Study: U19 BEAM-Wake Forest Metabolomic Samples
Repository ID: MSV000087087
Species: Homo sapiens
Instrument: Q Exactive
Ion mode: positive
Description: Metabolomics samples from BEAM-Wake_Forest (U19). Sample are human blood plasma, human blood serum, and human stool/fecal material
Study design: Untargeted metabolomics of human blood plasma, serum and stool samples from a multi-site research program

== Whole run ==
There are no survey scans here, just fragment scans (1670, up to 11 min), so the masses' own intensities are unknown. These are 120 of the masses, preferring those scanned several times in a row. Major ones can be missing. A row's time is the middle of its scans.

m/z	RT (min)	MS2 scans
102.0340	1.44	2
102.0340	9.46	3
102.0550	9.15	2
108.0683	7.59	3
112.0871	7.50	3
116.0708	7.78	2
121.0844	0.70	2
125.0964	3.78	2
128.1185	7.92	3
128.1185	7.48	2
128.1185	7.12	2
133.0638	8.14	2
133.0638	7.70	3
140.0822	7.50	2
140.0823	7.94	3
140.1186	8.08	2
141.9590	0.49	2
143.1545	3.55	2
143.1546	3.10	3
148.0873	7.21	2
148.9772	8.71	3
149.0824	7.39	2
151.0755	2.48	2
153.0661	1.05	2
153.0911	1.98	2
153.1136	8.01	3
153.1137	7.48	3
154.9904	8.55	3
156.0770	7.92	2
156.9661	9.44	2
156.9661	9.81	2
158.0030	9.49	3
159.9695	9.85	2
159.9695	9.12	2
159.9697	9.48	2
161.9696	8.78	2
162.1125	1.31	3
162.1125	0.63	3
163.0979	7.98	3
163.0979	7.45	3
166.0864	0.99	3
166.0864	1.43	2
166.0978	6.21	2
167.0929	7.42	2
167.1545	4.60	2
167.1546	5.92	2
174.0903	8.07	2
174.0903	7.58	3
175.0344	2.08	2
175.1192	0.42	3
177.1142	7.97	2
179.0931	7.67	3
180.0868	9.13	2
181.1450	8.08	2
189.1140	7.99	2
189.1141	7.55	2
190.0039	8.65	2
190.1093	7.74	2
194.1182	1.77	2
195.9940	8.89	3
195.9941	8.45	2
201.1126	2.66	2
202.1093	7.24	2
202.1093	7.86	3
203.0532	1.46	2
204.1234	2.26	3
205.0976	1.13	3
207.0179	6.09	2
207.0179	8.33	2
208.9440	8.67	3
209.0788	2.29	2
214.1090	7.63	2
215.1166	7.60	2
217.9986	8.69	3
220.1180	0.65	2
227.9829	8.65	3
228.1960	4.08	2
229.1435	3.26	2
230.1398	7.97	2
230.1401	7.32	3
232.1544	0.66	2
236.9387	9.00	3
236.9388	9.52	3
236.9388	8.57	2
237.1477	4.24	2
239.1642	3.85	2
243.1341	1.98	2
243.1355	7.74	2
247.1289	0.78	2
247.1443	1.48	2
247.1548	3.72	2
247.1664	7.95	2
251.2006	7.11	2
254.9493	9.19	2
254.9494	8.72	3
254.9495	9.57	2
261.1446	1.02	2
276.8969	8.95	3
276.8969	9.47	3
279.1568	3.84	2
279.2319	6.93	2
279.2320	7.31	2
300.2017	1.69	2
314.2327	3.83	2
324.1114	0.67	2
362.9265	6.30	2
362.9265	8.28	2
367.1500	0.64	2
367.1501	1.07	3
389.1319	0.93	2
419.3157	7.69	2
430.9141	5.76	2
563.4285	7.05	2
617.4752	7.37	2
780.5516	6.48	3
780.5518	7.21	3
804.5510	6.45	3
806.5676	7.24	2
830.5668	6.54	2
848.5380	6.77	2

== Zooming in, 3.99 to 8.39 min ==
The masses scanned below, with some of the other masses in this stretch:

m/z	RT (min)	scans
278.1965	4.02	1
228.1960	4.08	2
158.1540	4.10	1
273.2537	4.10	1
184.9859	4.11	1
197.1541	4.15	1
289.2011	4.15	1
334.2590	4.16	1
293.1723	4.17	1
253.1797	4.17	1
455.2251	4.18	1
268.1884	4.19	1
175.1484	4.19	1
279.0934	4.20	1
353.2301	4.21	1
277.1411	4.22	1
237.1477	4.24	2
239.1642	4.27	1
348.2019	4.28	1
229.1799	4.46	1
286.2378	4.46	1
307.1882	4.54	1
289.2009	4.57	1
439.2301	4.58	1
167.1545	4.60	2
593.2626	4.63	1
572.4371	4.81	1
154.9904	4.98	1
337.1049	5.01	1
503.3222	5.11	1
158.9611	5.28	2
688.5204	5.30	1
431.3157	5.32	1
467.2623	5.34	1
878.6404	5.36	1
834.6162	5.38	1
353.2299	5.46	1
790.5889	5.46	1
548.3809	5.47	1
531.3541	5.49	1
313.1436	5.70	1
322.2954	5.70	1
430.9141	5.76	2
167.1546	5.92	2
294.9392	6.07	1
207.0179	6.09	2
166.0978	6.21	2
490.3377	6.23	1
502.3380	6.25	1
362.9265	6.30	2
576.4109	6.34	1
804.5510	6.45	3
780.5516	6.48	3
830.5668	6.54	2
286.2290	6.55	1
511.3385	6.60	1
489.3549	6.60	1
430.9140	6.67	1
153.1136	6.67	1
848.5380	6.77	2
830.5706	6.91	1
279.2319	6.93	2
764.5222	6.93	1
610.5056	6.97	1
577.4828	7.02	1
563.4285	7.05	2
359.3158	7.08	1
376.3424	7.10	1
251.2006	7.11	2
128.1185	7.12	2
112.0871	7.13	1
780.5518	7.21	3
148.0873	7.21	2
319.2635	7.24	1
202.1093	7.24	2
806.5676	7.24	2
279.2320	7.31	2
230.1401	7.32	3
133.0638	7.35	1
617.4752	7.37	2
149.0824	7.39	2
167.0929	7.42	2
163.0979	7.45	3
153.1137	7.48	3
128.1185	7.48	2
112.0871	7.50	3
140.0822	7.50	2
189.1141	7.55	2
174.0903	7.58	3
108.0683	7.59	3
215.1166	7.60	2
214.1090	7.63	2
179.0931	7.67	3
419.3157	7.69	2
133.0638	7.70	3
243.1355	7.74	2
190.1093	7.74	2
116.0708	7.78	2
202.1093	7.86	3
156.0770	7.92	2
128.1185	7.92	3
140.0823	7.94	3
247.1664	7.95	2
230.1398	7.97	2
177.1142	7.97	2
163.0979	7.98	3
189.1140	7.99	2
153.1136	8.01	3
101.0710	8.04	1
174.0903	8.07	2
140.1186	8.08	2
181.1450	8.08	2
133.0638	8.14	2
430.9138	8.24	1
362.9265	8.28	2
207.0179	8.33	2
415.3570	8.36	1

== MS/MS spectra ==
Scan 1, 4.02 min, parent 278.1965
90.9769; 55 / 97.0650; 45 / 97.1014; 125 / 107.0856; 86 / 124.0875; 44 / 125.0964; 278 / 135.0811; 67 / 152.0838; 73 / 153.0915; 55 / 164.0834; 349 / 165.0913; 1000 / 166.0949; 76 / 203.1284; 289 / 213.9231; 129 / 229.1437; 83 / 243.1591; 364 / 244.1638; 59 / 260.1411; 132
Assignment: C13H28NO5+; most likely C13H24O5 as [M+NH4]+. No structure assigned. This scan alone may not settle the call. Estimated probability 0.91.
Peak assignments: 97.0650 = C6H9O+ | 97.1014 = C7H13+ | 107.0856 = C8H11+ | 125.0964 = C8H13O+ | 135.0811 = C9H11O+ | 164.0834 = C10H12O2+• | 165.0913 = C10H13O2+ | 203.1284 = C10H19O4+ loss of C3H9NO | 229.1437 = C12H21O4+ | 243.1591 = C13H23O4+ loss of H2O + NH3
Structure candidates for C13H24O5 [M+NH4]+, most likely first: 9-O-(3-hydroxypropyl) 1-O-methyl nonanedioate, COC(=O)CCCCCCCC(=O)OCCCO (in silico) (0.13) | 9-(4-hydroxybutoxy)-9-oxononanoic acid, O=C(O)CCCCCCCC(=O)OCCCCO (0.03) | none of these (0.84)

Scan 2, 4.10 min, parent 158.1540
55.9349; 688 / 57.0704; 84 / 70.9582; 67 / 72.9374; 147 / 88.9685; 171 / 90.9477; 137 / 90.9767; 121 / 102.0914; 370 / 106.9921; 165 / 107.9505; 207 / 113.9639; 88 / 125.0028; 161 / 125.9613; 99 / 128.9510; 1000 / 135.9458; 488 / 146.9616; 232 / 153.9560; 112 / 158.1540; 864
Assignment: Composition C9H20NO+; not identified further. This scan alone may not settle the call. Some main peaks are unassigned, so the spectrum may be mixed.

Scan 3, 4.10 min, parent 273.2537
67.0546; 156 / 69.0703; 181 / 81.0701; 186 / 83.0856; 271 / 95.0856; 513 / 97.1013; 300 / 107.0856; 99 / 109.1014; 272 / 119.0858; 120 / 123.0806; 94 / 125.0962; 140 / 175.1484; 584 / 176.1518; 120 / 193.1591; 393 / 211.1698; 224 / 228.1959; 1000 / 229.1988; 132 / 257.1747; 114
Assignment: Ion formula probably C15H33N2O2+. The call may need more than this one scan. Estimated probability 0.75.
Peak assignments: 67.0546 = C5H7+ | 69.0703 = C5H9+ | 81.0701 = C6H9+ | 83.0856 = C6H11+ | 95.0856 = C7H11+ | 97.1013 = C7H13+ | 107.0856 = C8H11+ | 109.1014 = C8H13+ | 119.0858 = C9H11+ | 123.0806 = C8H11O+ | 125.0962 = C8H13O+ | 228.1959 = C13H26NO2+ loss of C2H7N

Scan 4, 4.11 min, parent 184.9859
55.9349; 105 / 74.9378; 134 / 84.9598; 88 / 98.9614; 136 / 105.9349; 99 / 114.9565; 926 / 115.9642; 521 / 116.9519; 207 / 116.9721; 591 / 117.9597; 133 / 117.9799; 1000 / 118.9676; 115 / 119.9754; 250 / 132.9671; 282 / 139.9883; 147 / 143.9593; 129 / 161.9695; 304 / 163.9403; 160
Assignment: Reads as inorganic or metal-containing ion. Estimated probability 0.80.

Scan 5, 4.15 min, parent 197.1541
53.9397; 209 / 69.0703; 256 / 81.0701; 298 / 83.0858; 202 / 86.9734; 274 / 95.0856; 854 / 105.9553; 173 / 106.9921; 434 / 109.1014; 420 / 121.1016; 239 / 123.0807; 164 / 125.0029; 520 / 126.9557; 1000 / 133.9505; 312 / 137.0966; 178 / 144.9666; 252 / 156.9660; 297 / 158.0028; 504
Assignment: Ion formula probably C12H21O2+. Some main peaks are unassigned, so the spectrum may be mixed.

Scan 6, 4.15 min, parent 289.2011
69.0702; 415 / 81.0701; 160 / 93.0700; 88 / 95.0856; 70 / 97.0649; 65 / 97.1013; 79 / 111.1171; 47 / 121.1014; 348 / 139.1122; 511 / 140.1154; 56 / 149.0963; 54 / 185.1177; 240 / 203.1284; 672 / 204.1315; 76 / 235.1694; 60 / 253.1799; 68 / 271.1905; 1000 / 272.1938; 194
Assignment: [M+H]+ of C15H28O5; best candidate, uncertain: neopentyl glycol sebacate, CC(C)(CO)COC(=O)CCCCCCCCC(=O)O. Estimated probability 0.51.
Peak assignments: 69.0702 = C5H9+ | 81.0701 = C6H9+ | 93.0700 = C7H9+ | 95.0856 = C7H11+ | 97.0649 = C6H9O+ | 97.1013 = C7H13+ | 111.1171 = C8H15+ | 121.1014 = C9H13+ | 139.1122 = C9H15O+ | 149.0963 = C10H13O+ | 185.1177 = C10H17O3+ | 203.1284 = C10H19O4+ loss of C5H10O | 235.1694 = C15H23O2+ loss of 3 H2O | 253.1799 = C15H25O3+ loss of 2 H2O | 271.1905 = C15H27O4+ loss of H2O
Structure candidates for C15H28O5 [M+H]+, most likely first: neopentyl glycol sebacate, CC(C)(CO)COC(=O)CCCCCCCCC(=O)O (0.51) | 10-(5-hydroxypentoxy)-10-oxodecanoic acid, O=C(O)CCCCCCCCC(=O)OCCCCCO (0.04) | 10-(4-hydroxypentoxy)-10-oxodecanoic acid, CC(O)CCCOC(=O)CCCCCCCCC(=O)O (0.04) | none of these (0.41)

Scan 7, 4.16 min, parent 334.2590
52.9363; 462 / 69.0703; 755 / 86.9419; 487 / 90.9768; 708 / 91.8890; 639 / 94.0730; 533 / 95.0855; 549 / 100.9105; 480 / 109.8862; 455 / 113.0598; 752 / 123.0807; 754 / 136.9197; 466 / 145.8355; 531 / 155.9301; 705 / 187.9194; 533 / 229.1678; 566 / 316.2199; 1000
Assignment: Ion formula probably C17H36NO5+. This scan alone may not settle the call. Some main peaks are unassigned, so the spectrum may be mixed.

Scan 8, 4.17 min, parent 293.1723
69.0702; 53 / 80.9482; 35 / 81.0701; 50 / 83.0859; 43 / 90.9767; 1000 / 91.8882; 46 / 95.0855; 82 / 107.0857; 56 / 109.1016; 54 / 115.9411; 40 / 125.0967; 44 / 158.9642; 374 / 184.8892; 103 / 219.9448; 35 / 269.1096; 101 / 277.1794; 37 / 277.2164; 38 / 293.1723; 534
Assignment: Composition C15H26NaO4+; not identified further. This ion alone may not settle the call. Some main peaks are unassigned, so the spectrum may be mixed.

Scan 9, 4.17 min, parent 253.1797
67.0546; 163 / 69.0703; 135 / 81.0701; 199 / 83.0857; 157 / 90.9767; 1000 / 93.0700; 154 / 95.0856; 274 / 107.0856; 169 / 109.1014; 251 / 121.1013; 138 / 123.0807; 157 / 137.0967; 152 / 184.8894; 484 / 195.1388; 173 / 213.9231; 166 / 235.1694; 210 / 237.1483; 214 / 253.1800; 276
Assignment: Appears at about the same time as scan 6, and together they fit one molecule, C15H28O5, as [M+H]+ there and [M+H-2H2O]+ here. The ion is then C15H25O3+.
Peak assignments: 67.0546 = C5H7+ | 69.0703 = C5H9+ | 81.0701 = C6H9+ | 83.0857 = C6H11+ | 93.0700 = C7H9+ | 95.0856 = C7H11+ | 107.0856 = C8H11+ | 109.1014 = C8H13+ | 121.1013 = C9H13+ | 123.0807 = C8H11O+ | 137.0967 = C9H13O+ | 195.1388 = C12H19O2+ loss of C3H6O | 235.1694 = C15H23O2+ loss of H2O | 237.1483 = C14H21O3+ loss of CH4 | 253.1800 = C15H25O3+ precursor

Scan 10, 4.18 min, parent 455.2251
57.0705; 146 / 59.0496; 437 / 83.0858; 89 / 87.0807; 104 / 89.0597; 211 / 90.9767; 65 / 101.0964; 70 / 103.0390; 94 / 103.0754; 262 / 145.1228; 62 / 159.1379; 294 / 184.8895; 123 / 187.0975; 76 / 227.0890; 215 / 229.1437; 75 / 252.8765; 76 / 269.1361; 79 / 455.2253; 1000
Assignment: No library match. No formula scored well. Low-mass fragments fit 159.1379 C9H19O2+, 145.1228 C8H17O2+, 103.0754 C5H11O2+, 103.0390 C4H7O3+, 101.0964 C6H13O+, 89.0597 C4H9O2+, 87.0807 C5H11O+, 83.0858 C6H11+, 59.0496 C3H7O+.

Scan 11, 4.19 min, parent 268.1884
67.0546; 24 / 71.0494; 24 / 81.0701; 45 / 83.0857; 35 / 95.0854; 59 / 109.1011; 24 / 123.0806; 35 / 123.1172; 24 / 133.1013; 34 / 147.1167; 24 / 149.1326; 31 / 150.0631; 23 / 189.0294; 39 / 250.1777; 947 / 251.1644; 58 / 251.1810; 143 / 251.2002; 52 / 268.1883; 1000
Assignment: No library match. Candidate ion formulas, none certain: C13H27NNaO3+, score 0.23. Neutral losses: H2O to 250.1777.

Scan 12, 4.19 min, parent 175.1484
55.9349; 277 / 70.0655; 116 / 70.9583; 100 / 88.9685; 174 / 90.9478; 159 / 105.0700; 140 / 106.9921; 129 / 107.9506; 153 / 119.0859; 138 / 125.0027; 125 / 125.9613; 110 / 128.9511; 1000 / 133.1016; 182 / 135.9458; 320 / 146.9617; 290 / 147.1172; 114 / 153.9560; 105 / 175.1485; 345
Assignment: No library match. No formula scored well. Neutral losses: C2H4 to 147.1172, C3H6 to 133.1016, C4H8 to 119.0859. Low-mass fragments fit 147.1172 C11H15+, 133.1016 C10H13+, 119.0859 C9H11+, 105.0700 C8H9+.

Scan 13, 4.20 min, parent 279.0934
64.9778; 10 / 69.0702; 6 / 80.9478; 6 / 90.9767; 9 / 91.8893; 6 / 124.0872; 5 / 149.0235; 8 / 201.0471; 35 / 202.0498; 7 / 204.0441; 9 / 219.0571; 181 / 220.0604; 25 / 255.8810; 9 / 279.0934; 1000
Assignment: Ion formula probably C18H16OP+.

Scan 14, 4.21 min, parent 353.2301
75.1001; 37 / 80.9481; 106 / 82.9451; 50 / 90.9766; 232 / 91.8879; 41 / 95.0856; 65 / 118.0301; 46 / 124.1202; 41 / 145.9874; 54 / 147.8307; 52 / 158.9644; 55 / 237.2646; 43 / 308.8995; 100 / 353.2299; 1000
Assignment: Composition C18H34NaO5+; not identified further. This scan alone may not settle the call.

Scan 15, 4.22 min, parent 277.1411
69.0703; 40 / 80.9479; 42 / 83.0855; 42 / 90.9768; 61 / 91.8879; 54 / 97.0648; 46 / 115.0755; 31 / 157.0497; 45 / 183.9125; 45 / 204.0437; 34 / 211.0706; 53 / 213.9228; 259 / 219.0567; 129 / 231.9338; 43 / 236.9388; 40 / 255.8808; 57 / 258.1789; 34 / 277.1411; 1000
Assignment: Composition C14H22NaO4+; not identified further. This ion alone may not settle the call.

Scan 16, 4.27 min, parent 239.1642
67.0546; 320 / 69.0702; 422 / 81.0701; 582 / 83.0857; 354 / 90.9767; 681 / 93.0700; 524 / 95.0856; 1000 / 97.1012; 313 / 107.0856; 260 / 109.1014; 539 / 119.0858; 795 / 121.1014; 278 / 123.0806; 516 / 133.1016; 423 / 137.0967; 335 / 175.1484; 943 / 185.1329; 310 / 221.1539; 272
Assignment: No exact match. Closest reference: FA 13:1;O2 ([M+H-H2O]+ 227.1642), shifted by +12.0000 (+C). That gives C14H23O3+. Treat the relationship as a lead only.
Peak assignments: 67.0546 = C5H7+ | 69.0702 = C5H9+ | 81.0701 = C6H9+ | 83.0857 = C6H11+ | 93.0700 = C7H9+ | 95.0856 = C7H11+ | 97.1012 = C7H13+ | 107.0856 = C8H11+ | 109.1014 = C8H13+ | 119.0858 = C9H11+ | 121.1014 = C9H13+ | 123.0806 = C8H11O+ | 133.1016 = C10H13+ | 137.0967 = C9H13O+ | 175.1484 = C13H19+ loss of CH2O2 + H2O

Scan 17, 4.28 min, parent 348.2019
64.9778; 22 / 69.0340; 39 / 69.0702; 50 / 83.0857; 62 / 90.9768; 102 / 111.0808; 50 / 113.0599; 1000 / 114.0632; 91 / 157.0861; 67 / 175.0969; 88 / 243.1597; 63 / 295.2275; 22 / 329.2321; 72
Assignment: C16H30NO7+; most likely C16H26O7 as [M+NH4]+. No structure assigned. Estimated probability 0.81.
Peak assignments: 69.0702 = C5H9+ | 83.0857 = C6H11+ | 111.0808 = C7H11O+ | 113.0599 = C6H9O2+ | 157.0861 = C8H13O3+ | 175.0969 = C8H15O4+ | 243.1597 = C13H23O4+
Structure candidates for C16H26O7 [M+NH4]+, most likely first: Tetraethylene glycol dimethacrylate, C=C(C)C(=O)OCCOCCOCCOCCOC(=O)C(=C)C (0.51) | none of these (0.49)

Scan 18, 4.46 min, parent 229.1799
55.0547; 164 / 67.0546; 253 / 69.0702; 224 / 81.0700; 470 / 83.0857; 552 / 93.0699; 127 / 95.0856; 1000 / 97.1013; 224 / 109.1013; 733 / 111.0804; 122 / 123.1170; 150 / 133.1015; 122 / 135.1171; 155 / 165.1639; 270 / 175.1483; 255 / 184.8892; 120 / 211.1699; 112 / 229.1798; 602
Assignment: Composition C13H25O3+; not identified further. Estimated probability 1.00.
Peak assignments: 55.0547 = C4H7+ | 67.0546 = C5H7+ | 69.0702 = C5H9+ | 81.0700 = C6H9+ | 83.0857 = C6H11+ | 93.0699 = C7H9+ | 95.0856 = C7H11+ | 97.1013 = C7H13+ | 109.1013 = C8H13+ | 111.0804 = C7H11O+ | 123.1170 = C9H15+ | 133.1015 = C10H13+ | 135.1171 = C10H15+ | 165.1639 = C12H21+ loss of CH2O2 + H2O | 175.1483 = C13H19+ loss of 3 H2O | 211.1699 = C13H23O2+ loss of H2O | 229.1798 = C13H25O3+ precursor

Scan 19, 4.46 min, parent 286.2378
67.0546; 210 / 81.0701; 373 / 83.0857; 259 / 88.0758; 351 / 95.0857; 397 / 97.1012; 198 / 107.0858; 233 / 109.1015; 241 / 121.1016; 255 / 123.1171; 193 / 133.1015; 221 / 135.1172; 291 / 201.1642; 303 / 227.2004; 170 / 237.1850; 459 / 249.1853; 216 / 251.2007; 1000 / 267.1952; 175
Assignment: Composition C16H32NO3+; not identified further. Estimated probability 0.98.
Peak assignments: 67.0546 = C5H7+ | 81.0701 = C6H9+ | 83.0857 = C6H11+ | 95.0857 = C7H11+ | 97.1012 = C7H13+ | 107.0858 = C8H11+ | 109.1015 = C8H13+ | 121.1016 = C9H13+ | 123.1171 = C9H15+ | 133.1015 = C10H13+ | 135.1172 = C10H15+ | 201.1642 = C15H21+ | 227.2004 = C14H27O2+ loss of C2H5NO | 237.1850 = C15H25O2+ | 251.2007 = C16H27O2+ loss of H2O + NH3

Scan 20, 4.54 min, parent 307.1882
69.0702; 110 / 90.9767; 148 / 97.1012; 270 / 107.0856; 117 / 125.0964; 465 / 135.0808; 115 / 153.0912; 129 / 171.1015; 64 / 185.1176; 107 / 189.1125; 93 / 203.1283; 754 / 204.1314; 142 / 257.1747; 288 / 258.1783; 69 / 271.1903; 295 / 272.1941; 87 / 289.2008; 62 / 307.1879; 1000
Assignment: Composition C16H28NaO4+; not identified further. This ion alone may not settle the call. Estimated probability 0.96.
Peak assignments: 69.0702 = C5H9+ | 97.1012 = C7H13+ | 107.0856 = C8H11+ | 125.0964 = C8H13O+ | 135.0808 = C9H11O+ | 153.0912 = C9H13O2+ | 171.1015 = C9H15O3+ | 185.1176 = C10H17O3+ | 189.1125 = C9H17O4+ | 203.1283 = C10H19O4+ | 257.1747 = C14H25O4+ loss of C2H3Na | 271.1903 = C15H27O4+ loss of CHNa | 307.1879 = C16H28NaO4+ precursor

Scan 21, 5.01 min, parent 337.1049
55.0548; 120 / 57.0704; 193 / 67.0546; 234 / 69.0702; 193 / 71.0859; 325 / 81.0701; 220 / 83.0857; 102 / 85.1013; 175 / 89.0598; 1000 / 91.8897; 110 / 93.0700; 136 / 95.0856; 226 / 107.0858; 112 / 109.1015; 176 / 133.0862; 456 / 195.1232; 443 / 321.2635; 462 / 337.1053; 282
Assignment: Composition C18H18NaO5+; not identified further. This ion alone may not settle the call. Estimated probability 0.90.
Peak assignments: 55.0548 = C4H7+ | 57.0704 = C4H9+ | 67.0546 = C5H7+ | 69.0702 = C5H9+ | 71.0859 = C5H11+ | 81.0701 = C6H9+ | 83.0857 = C6H11+ | 85.1013 = C6H13+ | 93.0700 = C7H9+ | 95.0856 = C7H11+ | 107.0858 = C8H11+ | 109.1015 = C8H13+ | 337.1053 = C18H18NaO5+ precursor

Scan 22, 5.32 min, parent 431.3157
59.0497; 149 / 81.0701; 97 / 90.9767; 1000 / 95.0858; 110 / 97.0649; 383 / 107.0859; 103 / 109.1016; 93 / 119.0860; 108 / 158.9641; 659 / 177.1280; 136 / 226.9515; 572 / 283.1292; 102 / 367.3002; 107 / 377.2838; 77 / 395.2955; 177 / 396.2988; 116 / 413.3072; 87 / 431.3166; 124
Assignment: Composition C27H43O4+; not identified further. Some main peaks are unassigned, so the spectrum may be mixed.

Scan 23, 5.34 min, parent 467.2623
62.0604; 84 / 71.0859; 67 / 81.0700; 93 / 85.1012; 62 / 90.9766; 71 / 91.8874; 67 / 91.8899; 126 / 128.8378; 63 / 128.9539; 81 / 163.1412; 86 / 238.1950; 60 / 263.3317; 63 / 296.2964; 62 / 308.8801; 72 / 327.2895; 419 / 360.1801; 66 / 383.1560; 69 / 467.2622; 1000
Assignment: Ion formula probably C23H40NaO8+. This ion alone may not settle the call.

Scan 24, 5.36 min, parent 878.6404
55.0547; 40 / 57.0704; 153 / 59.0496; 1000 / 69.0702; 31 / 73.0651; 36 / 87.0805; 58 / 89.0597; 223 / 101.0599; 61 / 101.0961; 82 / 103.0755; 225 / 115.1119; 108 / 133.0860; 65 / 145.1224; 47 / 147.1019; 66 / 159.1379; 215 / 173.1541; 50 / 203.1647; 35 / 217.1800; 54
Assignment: Ion formula probably C43H92NO16+. Estimated probability 0.59.
Peak assignments: 55.0547 = C4H7+ | 57.0704 = C4H9+ | 59.0496 = C3H7O+ | 87.0805 = C5H11O+ | 89.0597 = C4H9O2+ | 101.0599 = C5H9O2+ | 101.0961 = C6H13O+ | 103.0755 = C5H11O2+ | 115.1119 = C7H15O+ | 133.0860 = C6H13O3+ | 145.1224 = C8H17O2+ | 147.1019 = C7H15O3+ | 159.1379 = C9H19O2+ | 173.1541 = C10H21O2+ | 217.1800 = C12H25O3+

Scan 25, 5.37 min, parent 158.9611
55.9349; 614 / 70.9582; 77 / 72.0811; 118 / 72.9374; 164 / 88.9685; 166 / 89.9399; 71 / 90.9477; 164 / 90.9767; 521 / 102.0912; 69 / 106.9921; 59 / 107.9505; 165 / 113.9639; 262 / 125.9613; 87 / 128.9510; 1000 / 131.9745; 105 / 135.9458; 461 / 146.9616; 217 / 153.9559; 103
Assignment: Reads as inorganic or metal-containing ion. Estimated probability 0.80.

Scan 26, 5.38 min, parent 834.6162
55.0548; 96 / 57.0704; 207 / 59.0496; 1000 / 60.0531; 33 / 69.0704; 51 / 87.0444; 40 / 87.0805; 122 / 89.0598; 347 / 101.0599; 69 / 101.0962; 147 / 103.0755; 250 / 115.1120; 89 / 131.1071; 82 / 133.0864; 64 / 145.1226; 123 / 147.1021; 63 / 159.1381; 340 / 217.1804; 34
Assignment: C41H88NO15+; most likely C41H84O15 as [M+NH4]+. No structure assigned. Estimated probability 0.76.
Peak assignments: 55.0548 = C4H7+ | 57.0704 = C4H9+ | 59.0496 = C3H7O+ | 69.0704 = C5H9+ | 87.0805 = C5H11O+ | 89.0598 = C4H9O2+ | 101.0599 = C5H9O2+ | 101.0962 = C6H13O+ | 103.0755 = C5H11O2+ | 115.1120 = C7H15O+ | 131.1071 = C7H15O2+ | 133.0864 = C6H13O3+ | 145.1226 = C8H17O2+ | 147.1021 = C7H15O3+ | 159.1381 = C9H19O2+

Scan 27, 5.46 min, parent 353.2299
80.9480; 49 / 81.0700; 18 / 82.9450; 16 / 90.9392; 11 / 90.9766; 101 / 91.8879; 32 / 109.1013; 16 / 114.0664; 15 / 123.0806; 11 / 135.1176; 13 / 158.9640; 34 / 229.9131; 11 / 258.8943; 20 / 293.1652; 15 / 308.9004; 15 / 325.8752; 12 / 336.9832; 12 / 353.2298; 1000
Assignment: Composition C18H34NaO5+; not identified further. This ion alone may not settle the call.

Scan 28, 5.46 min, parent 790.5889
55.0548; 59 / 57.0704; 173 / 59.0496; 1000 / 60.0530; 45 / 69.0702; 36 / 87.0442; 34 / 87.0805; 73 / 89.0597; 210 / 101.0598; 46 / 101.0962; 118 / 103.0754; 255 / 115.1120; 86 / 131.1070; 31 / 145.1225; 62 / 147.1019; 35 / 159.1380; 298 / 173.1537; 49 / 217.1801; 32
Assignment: C39H84NO14+; most likely C39H80O14 as [M+NH4]+. No structure assigned. Estimated probability 0.79. Likely class: Organooxygen compounds.
Peak assignments: 55.0548 = C4H7+ | 57.0704 = C4H9+ | 59.0496 = C3H7O+ | 87.0805 = C5H11O+ | 89.0597 = C4H9O2+ | 101.0598 = C5H9O2+ | 101.0962 = C6H13O+ | 103.0754 = C5H11O2+ | 115.1120 = C7H15O+ | 145.1225 = C8H17O2+ | 159.1380 = C9H19O2+ | 173.1537 = C10H21O2+

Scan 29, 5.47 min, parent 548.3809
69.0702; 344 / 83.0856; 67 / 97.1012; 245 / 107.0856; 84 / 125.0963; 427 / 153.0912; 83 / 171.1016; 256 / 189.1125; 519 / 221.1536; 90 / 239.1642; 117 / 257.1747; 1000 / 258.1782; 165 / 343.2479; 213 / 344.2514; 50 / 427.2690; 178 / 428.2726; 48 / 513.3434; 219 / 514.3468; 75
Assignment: C28H54NO9+; most likely C28H50O9 as [M+NH4]+. No structure assigned. Estimated probability 0.76.
Peak assignments: 69.0702 = C5H9+ | 83.0856 = C6H11+ | 97.1012 = C7H13+ | 107.0856 = C8H11+ | 125.0963 = C8H13O+ | 153.0912 = C9H13O2+ | 171.1016 = C9H15O3+ | 189.1125 = C9H17O4+ | 221.1536 = C14H21O2+ | 239.1642 = C14H23O3+ | 257.1747 = C14H25O4+ | 343.2479 = C19H35O5+ | 513.3434 = C28H49O8+ loss of H2O + NH3

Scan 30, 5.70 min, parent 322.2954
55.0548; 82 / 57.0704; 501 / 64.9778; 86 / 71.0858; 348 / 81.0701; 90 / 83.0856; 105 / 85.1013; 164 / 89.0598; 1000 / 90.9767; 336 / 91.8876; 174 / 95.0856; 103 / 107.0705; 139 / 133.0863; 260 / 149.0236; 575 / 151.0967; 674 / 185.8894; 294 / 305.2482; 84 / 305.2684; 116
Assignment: C17H40NO4+; most likely C17H36O4 as [M+NH4]+. No structure assigned. Estimated probability 0.94. Likely class: Organooxygen compounds.
Peak assignments: 55.0548 = C4H7+ | 57.0704 = C4H9+ | 71.0858 = C5H11+ | 81.0701 = C6H9+ | 83.0856 = C6H11+ | 85.1013 = C6H13+ | 95.0856 = C7H11+ | 107.0705 = C4H11O3+ | 151.0967 = C6H15O4+ | 305.2684 = C17H37O4+ loss of NH3

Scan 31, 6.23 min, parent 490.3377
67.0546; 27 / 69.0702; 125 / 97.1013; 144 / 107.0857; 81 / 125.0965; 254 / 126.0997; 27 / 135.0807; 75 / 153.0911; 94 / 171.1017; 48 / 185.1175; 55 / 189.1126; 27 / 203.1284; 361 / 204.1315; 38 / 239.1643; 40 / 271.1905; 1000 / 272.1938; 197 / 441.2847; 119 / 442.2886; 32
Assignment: C25H48NO8+; most likely C25H44O8 as [M+NH4]+. No structure assigned. Estimated probability 0.99. Likely class: Fatty Acyls.
Peak assignments: 69.0702 = C5H9+ | 97.1013 = C7H13+ | 107.0857 = C8H11+ | 125.0965 = C8H13O+ | 135.0807 = C9H11O+ | 153.0911 = C9H13O2+ | 171.1017 = C9H15O3+ | 185.1175 = C10H17O3+ | 203.1284 = C10H19O4+ | 271.1905 = C15H27O4+ | 441.2847 = C24H41O7+
Structure candidates for C25H44O8 [M+NH4]+, most likely first: COC(=O)CCCCCCCC(=O)OCC(C)(C)COC(=O)CCCCCCCC(=O)OC (in silico) (0.17) | none of these (0.83)

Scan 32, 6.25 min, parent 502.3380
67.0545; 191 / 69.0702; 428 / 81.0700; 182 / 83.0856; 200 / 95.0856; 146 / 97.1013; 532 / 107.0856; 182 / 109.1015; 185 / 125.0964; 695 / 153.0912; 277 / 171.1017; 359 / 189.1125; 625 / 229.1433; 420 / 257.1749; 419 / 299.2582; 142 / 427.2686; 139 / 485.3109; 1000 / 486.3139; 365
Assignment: C26H48NO8+; most likely C26H44O8 as [M+NH4]+. No structure assigned. Estimated probability 0.90.
Peak assignments: 67.0545 = C5H7+ | 69.0702 = C5H9+ | 81.0700 = C6H9+ | 83.0856 = C6H11+ | 95.0856 = C7H11+ | 97.1013 = C7H13+ | 107.0856 = C8H11+ | 109.1015 = C8H13+ | 125.0964 = C8H13O+ | 153.0912 = C9H13O2+ | 171.1017 = C9H15O3+ | 189.1125 = C9H17O4+ | 229.1433 = C12H21O4+ | 257.1749 = C14H25O4+ | 299.2582 = C18H35O3+ | 427.2686 = C23H39O7+ loss of C3H9NO | 485.3109 = C26H45O8+ loss of NH3

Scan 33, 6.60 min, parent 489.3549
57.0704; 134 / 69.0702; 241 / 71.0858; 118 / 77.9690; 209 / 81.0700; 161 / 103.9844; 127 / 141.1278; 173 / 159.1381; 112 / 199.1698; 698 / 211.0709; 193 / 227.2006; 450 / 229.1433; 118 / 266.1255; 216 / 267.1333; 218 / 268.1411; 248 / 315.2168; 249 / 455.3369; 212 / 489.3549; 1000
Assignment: Composition C28H50NaO5+; not identified further. This ion alone may not settle the call. Estimated probability 0.97.
Peak assignments: 57.0704 = C4H9+ | 69.0702 = C5H9+ | 71.0858 = C5H11+ | 81.0700 = C6H9+ | 141.1278 = C9H17O+ | 159.1381 = C9H19O2+ | 199.1698 = C12H23O2+ | 227.2006 = C14H27O2+ | 229.1433 = C12H21O4+ | 315.2168 = C17H31O5+ | 489.3549 = C28H50NaO5+ precursor

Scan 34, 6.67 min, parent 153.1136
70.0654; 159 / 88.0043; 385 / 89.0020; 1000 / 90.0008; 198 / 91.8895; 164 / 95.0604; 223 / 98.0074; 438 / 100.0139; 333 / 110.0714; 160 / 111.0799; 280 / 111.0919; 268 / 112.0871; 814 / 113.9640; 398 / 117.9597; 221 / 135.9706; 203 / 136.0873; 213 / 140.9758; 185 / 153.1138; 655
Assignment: Composition C7H13N4+; not identified further. This scan alone may not settle the call. Some main peaks are unassigned, so the spectrum may be mixed.

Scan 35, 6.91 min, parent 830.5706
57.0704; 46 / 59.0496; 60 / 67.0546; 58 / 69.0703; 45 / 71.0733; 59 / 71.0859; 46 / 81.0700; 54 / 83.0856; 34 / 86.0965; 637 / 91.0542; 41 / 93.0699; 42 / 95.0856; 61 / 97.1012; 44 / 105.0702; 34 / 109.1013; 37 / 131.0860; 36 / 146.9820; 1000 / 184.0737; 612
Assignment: C46H82NNaO8P+; most likely C46H82NO8P as [M+Na]+. No structure assigned. Estimated probability 0.74. Likely class: Glycerophospholipids.
Peak assignments: 57.0704 = C4H9+ | 59.0496 = C3H7O+ | 67.0546 = C5H7+ | 69.0703 = C5H9+ | 71.0859 = C5H11+ | 81.0700 = C6H9+ | 86.0965 = C5H12N+ | 91.0542 = C7H7+ | 93.0699 = C7H9+ | 95.0856 = C7H11+ | 97.1012 = C7H13+ | 146.9820 = C2H5NaO4P+

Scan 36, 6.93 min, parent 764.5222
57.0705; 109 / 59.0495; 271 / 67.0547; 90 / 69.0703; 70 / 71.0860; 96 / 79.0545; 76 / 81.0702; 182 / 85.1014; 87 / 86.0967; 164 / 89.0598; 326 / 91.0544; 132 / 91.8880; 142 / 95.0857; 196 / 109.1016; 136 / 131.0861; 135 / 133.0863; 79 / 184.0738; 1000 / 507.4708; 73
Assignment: Ion formula probably C43H75NO8P+. Estimated probability 0.74. Likely class: Glycerophospholipids.
Peak assignments: 57.0705 = C4H9+ | 59.0495 = C3H7O+ | 67.0547 = C5H7+ | 69.0703 = C5H9+ | 71.0860 = C5H11+ | 79.0545 = C6H7+ | 81.0702 = C6H9+ | 85.1014 = C6H13+ | 86.0967 = C5H12N+ | 91.0544 = C7H7+ | 95.0857 = C7H11+ | 109.1016 = C8H13+ | 131.0861 = C10H11+ | 184.0738 = C5H15NO4P+

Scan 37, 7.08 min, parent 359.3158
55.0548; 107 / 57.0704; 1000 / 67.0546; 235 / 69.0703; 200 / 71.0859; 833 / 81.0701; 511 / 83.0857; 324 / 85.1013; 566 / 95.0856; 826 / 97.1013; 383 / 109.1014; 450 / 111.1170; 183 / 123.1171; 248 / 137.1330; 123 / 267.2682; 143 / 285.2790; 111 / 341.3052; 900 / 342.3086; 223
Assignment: Lipid MG 18:0 (C21H42O4, [M+H]+), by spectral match. Belongs to monoacylglycerol.
Peak assignments: 55.0548 = C4H7+ | 57.0704 = C4H9+ | 67.0546 = C5H7+ | 69.0703 = C5H9+ | 71.0859 = C5H11+ | 81.0701 = C6H9+ | 83.0857 = C6H11+ | 85.1013 = C6H13+ | 95.0856 = C7H11+ | 97.1013 = C7H13+ | 109.1014 = C8H13+ | 111.1170 = C8H15+ | 123.1171 = C9H15+ | 137.1330 = C10H17+ | 267.2682 = C18H35O+ loss of C3H8O3 | 285.2790 = C18H37O2+ loss of C3H6O2 | 341.3052 = C21H41O3+ loss of H2O

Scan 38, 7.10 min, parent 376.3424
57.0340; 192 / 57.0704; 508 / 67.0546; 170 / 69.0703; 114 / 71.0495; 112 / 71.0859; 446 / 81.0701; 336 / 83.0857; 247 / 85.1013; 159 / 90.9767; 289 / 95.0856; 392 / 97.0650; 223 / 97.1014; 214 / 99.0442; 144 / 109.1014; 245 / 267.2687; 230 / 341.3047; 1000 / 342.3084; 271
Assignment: Elutes with scan 37, and together they fit one molecule, C21H42O4, as [M+H]+ there and [M+NH4]+ here. Lipid MG 18:0 (C21H42O4, [M+NH4]+); chains and positions are not fixed. Estimated probability 0.91.
Peak assignments: 57.0340 = C3H5O+ | 57.0704 = C4H9+ | 67.0546 = C5H7+ | 69.0703 = C5H9+ | 71.0495 = C4H7O+ | 71.0859 = C5H11+ | 81.0701 = C6H9+ | 83.0857 = C6H11+ | 85.1013 = C6H13+ | 95.0856 = C7H11+ | 97.0650 = C6H9O+ | 97.1014 = C7H13+ | 99.0442 = C5H7O2+ | 109.1014 = C8H13+ | 267.2687 = C18H35O+ | 341.3047 = C21H41O3+ loss of H2O + NH3

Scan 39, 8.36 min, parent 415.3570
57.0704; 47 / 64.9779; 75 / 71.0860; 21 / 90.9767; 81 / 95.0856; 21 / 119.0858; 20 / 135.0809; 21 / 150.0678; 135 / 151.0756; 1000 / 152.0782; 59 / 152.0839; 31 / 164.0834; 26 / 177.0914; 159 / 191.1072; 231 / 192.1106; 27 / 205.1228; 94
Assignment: Ion formula probably C28H47O2+. Estimated probability 0.87. Likely class: Prenol lipids.
Peak assignments: 57.0704 = C4H9+ | 150.0678 = C9H10O2+• | 151.0756 = C9H11O2+ | 177.0914 = C11H13O2+ | 191.1072 = C12H15O2+ | 205.1228 = C13H17O2+
Structure candidates for C28H46O2 [M+H]+, most likely first: CC(C)=CCCC(C)CCCC(C)CCCC1(C)CCc2cc(O)c(C)c(C)c2O1 (0.14) | CC(C)=CCCC(C)CCCC(C)CCCC1(C)CCc2c(C)c(O)cc(C)c2O1 (0.13) | none of these (0.73)

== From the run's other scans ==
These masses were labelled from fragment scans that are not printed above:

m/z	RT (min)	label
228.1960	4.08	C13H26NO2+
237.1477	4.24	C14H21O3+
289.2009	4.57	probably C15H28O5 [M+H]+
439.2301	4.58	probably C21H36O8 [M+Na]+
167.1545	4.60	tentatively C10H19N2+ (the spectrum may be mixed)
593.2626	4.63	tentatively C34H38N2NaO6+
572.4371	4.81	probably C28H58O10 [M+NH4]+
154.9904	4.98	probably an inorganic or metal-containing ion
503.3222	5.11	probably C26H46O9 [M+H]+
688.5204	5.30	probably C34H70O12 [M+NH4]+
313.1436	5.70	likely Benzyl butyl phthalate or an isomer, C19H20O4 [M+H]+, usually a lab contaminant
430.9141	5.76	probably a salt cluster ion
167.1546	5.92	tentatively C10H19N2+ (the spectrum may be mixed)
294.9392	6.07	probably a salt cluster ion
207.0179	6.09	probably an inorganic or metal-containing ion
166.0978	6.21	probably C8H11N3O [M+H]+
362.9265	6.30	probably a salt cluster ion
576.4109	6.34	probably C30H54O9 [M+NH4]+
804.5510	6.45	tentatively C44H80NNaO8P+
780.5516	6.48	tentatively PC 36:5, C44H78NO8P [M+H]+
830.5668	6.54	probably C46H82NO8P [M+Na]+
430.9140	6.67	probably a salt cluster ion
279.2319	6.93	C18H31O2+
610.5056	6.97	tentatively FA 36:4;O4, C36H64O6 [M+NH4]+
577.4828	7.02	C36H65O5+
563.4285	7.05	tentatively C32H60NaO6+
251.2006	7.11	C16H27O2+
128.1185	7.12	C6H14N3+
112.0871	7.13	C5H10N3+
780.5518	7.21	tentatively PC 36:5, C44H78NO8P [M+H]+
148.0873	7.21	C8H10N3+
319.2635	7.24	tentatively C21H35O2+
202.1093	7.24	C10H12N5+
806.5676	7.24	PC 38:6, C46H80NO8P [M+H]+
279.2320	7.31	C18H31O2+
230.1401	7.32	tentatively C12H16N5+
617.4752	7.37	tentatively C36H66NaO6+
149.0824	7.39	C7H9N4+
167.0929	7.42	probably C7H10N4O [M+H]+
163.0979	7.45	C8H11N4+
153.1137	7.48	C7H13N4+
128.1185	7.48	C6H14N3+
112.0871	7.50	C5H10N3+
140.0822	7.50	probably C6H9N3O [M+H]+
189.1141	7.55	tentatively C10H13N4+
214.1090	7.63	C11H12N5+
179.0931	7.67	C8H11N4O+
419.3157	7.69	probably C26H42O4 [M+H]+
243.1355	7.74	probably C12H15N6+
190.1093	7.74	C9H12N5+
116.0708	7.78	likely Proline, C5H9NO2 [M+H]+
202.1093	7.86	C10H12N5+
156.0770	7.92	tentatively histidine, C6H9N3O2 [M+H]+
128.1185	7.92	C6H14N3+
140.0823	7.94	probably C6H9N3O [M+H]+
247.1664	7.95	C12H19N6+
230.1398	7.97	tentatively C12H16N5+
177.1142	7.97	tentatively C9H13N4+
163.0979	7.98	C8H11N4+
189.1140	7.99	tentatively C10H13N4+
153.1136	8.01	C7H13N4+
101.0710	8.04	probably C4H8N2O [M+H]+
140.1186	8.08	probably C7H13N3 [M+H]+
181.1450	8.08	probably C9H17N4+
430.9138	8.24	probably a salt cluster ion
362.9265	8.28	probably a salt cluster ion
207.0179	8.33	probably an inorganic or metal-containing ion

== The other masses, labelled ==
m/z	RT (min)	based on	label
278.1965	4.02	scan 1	probably C13H24O5 [M+NH4]+
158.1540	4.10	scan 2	probably C9H20NO+ (the spectrum may be mixed)
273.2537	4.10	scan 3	tentatively C15H33N2O2+
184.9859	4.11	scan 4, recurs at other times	probably an inorganic or metal-containing ion (perhaps background, or a peak's tail)
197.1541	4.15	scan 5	tentatively C12H21O2+ (the spectrum may be mixed)
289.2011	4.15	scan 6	tentatively neopentyl glycol sebacate, C15H28O5 [M+H]+, usually a lab contaminant
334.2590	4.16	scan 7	tentatively C17H36NO5+ (the spectrum may be mixed)
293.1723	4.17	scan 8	probably C15H26NaO4+ (the spectrum may be mixed)
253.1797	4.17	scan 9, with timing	probably [M+H-2H2O]+ of the molecule that gives 289.2011 (tentatively neopentyl glycol sebacate), usually a lab contaminant
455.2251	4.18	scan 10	unknown
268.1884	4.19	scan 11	unknown
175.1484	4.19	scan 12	unknown
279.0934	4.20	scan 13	tentatively C18H16OP+
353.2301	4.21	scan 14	probably C18H34NaO5+
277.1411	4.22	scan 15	probably C14H22NaO4+
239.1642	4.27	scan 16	C14H23O3+
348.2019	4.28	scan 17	probably C16H26O7 [M+NH4]+
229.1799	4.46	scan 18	C13H25O3+
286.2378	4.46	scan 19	C16H32NO3+
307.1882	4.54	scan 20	probably C16H28NaO4+
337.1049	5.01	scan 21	probably C18H18NaO5+
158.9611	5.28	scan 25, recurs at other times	probably an inorganic or metal-containing ion (perhaps background, or a peak's tail)
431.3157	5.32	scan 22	probably C27H43O4+ (the spectrum may be mixed)
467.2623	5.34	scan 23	tentatively C23H40NaO8+
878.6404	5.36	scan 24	tentatively C43H92NO16+
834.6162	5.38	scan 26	probably C41H84O15 [M+NH4]+
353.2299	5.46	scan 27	probably C18H34NaO5+
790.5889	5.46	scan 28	probably C39H80O14 [M+NH4]+
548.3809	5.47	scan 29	probably C28H50O9 [M+NH4]+
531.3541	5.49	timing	probably [M+H]+ of the molecule that gives 548.3809 (C28H50O9)
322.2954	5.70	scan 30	probably C17H36O4 [M+NH4]+
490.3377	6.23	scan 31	probably C25H44O8 [M+NH4]+
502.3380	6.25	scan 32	probably C26H44O8 [M+NH4]+
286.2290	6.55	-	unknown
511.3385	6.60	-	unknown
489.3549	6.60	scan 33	probably C28H50NaO5+
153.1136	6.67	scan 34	probably C7H13N4+ (the spectrum may be mixed)
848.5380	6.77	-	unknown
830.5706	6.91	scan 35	probably C46H82NO8P [M+Na]+
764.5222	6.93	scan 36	tentatively C43H75NO8P+
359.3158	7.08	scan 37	putatively MG 18:0, C21H42O4 [M+H]+
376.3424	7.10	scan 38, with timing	probably [M+NH4]+ of the molecule that gives 359.3158 (putatively MG 18:0)
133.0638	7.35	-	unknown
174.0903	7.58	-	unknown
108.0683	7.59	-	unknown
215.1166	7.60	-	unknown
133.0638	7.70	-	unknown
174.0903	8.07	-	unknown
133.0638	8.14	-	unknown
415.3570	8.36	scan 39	tentatively C28H47O2+

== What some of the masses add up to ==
- At 4.15 min, 2 masses probably come from one molecule, tentatively neopentyl glycol sebacate (C15H28O5), usually a lab contaminant: 289.2011 [M+H]+ and 253.1797 [M+H-2H2O]+.
- At 5.47 min, 2 masses probably come from one molecule, C28H50O9: 548.3809 [M+NH4]+ and 531.3541 [M+H]+.
- At 7.08 min, 2 masses probably come from one molecule, putatively MG 18:0 (C21H42O4): 359.3158 [M+H]+ and 376.3424 [M+NH4]+.